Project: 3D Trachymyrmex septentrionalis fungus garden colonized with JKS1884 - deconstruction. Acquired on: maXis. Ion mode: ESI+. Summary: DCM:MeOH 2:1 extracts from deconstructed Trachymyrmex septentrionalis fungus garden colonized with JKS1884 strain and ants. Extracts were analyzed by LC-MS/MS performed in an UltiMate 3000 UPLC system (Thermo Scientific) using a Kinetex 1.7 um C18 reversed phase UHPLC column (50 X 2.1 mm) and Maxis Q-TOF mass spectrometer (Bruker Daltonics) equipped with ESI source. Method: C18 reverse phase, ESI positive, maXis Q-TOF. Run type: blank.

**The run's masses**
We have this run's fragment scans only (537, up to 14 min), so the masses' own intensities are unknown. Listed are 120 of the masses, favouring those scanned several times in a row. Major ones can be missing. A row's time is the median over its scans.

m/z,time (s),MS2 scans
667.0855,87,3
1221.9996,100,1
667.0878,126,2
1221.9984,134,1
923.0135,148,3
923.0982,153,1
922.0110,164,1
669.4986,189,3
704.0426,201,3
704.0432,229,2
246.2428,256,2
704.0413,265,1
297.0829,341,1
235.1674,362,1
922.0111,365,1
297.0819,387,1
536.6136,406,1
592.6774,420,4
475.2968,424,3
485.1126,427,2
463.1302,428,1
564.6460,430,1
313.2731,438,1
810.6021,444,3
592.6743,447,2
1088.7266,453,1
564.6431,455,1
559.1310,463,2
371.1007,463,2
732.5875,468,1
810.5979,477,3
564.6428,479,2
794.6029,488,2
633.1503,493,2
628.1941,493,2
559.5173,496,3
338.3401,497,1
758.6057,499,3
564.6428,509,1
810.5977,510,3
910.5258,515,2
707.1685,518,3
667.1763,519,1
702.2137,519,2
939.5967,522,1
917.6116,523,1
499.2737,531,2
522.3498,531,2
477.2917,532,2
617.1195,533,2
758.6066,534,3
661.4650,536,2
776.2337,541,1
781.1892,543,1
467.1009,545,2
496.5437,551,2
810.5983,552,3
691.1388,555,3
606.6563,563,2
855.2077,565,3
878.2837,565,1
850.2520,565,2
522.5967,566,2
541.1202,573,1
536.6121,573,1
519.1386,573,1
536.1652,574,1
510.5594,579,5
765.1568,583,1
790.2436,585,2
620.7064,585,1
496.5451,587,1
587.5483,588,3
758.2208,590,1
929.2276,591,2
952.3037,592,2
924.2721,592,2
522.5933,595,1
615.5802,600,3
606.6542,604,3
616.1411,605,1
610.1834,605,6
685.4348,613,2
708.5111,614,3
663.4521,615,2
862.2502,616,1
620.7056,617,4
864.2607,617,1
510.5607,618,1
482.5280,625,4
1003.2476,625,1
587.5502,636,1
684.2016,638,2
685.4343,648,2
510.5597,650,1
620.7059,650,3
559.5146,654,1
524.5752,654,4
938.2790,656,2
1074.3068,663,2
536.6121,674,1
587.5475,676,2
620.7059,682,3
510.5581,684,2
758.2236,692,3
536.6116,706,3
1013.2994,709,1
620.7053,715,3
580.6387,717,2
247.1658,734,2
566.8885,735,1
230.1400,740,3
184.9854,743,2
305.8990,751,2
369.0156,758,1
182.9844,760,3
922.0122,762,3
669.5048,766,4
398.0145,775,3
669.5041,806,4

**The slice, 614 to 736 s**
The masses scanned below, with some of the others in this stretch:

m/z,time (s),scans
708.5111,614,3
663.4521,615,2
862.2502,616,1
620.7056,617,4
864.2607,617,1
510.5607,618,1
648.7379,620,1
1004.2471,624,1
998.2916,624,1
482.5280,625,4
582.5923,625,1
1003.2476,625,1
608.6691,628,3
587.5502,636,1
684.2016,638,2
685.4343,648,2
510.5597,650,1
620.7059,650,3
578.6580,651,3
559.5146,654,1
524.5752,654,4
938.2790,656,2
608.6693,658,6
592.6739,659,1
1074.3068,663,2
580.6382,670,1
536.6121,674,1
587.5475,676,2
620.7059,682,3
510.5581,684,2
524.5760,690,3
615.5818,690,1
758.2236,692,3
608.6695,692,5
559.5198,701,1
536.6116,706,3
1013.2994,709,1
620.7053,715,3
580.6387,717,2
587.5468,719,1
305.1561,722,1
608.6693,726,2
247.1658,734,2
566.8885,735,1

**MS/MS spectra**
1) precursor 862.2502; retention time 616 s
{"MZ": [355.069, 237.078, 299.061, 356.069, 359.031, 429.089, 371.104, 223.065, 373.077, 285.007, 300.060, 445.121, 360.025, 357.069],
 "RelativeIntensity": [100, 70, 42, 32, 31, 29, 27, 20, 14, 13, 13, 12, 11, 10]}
Reads as siloxane background ion. (p = 0.95)

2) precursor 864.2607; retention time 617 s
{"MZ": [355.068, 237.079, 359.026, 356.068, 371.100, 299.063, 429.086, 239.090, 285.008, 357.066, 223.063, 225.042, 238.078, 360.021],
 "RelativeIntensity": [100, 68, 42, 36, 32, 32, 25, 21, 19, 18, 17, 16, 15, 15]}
Reads as siloxane background ion. (p = 0.95)

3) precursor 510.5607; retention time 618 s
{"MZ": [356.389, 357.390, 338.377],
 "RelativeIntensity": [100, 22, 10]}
Ion formula probably C34H72NO+. (p = 0.72).
Assigned peaks:
- 356.389 C23H50NO+

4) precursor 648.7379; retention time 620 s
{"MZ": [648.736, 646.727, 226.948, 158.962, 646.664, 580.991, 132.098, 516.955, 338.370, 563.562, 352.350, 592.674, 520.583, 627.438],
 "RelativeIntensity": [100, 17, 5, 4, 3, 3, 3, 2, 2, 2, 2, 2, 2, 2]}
Ion formula probably C45H94N+.

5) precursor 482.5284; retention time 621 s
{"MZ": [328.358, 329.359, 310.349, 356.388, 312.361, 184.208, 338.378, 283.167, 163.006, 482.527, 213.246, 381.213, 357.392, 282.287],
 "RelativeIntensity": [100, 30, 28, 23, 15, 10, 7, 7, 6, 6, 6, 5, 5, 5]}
Composition C32H68NO+; not identified further. (p = 0.99).
Assigned peaks:
- 310.349 C21H44N+
- 328.358 C21H46NO+
- 338.378 C23H48N+
- 356.388 C23H50NO+
- 482.527 C32H68NO+ (precursor)

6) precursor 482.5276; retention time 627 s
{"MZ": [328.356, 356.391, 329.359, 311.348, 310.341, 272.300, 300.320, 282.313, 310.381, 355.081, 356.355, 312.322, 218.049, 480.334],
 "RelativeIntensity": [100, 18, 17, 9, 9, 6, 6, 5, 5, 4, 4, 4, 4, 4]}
Tentative formulas, best first: C32H68NO+, score 0.32.

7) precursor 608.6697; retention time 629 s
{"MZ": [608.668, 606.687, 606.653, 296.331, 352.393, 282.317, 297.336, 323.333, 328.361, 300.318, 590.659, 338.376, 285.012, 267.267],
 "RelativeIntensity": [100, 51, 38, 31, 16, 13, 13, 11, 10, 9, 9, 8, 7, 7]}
Ion formula probably C41H86NO+.

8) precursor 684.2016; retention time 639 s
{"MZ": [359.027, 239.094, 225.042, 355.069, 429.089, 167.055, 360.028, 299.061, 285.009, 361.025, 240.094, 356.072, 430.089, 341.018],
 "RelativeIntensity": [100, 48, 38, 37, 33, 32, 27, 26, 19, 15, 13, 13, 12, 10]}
Reads as siloxane background ion. (p = 0.95)

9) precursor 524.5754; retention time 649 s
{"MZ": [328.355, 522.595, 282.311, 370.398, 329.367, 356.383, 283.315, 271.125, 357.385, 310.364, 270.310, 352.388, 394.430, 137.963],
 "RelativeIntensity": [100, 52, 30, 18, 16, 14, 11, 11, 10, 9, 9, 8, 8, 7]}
Ion formula probably C35H74NO+. This scan alone may not settle the call. Some main peaks are unassigned, so the spectrum may be mixed.

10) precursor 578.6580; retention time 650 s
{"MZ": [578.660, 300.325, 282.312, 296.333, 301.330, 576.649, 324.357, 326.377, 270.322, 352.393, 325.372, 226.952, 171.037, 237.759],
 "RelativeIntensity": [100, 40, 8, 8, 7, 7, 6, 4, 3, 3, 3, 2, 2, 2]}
Ion formula probably C40H84N+.

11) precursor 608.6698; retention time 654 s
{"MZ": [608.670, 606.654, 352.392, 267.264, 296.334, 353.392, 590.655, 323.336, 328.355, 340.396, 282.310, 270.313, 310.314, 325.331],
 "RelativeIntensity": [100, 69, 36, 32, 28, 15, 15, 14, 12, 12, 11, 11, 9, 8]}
Ion formula probably C41H86NO+.

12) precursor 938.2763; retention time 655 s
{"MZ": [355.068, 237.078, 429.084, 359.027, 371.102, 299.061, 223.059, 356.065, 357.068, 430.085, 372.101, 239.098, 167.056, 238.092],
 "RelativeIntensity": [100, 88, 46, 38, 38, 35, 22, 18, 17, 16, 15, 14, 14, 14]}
Reads as siloxane background ion. (p = 0.95)

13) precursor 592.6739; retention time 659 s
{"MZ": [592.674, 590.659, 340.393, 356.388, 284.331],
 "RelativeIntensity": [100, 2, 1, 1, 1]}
Ion formula probably C41H86N+.

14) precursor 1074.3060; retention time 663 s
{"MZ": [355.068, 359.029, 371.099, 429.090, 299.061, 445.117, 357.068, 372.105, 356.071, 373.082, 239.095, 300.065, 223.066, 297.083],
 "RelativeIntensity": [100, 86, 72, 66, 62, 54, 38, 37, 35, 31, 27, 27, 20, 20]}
Reads as siloxane background ion. (p = 0.95)

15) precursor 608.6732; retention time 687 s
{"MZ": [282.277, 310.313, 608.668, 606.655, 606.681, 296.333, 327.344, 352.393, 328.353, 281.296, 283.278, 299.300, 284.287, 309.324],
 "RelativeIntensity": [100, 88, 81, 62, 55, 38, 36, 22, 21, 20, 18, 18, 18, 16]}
Ion formula probably C41H86NO+. This scan alone may not settle the call.

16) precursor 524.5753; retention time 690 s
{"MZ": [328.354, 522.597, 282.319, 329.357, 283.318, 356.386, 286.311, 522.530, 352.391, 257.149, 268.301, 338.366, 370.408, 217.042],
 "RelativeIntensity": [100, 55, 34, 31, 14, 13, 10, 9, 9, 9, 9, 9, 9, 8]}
Ion formula probably C35H74NO+.

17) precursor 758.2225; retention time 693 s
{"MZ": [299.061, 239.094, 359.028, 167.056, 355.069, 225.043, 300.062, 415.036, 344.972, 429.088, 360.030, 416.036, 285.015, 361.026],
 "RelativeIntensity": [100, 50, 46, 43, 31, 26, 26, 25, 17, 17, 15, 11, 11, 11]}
Reads as siloxane background ion. (p = 0.95)

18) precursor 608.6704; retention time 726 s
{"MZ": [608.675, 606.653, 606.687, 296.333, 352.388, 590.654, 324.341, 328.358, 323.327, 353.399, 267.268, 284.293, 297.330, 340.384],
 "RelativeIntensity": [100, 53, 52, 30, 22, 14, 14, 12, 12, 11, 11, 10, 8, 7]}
Ion formula probably C41H86NO+.

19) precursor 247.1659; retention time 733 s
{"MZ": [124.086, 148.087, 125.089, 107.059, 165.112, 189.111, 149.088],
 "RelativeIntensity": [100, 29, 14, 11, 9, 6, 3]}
Composition C12H19N6+; not identified further. This ion alone may not settle the call. (p = 0.98).
Assigned peaks:
- 124.086 C6H10N3+
- 148.087 C8H10N3+ (C4H9N3 lost)

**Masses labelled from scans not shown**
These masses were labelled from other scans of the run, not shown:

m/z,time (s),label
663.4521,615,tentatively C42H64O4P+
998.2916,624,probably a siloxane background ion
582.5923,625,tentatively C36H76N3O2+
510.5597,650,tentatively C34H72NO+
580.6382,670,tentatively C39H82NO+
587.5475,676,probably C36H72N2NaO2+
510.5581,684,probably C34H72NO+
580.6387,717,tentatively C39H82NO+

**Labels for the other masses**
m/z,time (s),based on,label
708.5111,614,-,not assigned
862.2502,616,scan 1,probably a siloxane background ion
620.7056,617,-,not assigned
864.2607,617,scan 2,probably a siloxane background ion
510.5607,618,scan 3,tentatively C34H72NO+
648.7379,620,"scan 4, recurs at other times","tentatively C45H94N+ (perhaps background, or a peak's tail)"
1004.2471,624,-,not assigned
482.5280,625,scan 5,C32H68NO+
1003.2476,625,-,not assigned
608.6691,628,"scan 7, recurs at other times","tentatively C41H86NO+ (perhaps background, or a peak's tail)"
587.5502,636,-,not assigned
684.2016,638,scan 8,probably a siloxane background ion
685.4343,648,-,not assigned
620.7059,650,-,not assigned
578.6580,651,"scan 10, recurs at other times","tentatively C40H84N+ (perhaps background, or a peak's tail)"
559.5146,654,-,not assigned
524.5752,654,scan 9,tentatively C35H74NO+ (the spectrum may be mixed)
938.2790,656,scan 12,probably a siloxane background ion
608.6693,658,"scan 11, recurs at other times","tentatively C41H86NO+ (perhaps background, or a peak's tail)"
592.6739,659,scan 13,tentatively C41H86N+
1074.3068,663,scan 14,probably a siloxane background ion
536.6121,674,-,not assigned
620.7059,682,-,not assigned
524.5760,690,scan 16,tentatively C35H74NO+
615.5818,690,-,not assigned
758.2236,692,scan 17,probably a siloxane background ion
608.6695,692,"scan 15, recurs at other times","tentatively C41H86NO+ (perhaps background, or a peak's tail)"
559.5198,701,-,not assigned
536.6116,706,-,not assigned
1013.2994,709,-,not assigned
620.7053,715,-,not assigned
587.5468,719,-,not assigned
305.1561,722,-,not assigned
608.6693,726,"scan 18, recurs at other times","tentatively C41H86NO+ (perhaps background, or a peak's tail)"
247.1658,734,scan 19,probably C12H19N6+
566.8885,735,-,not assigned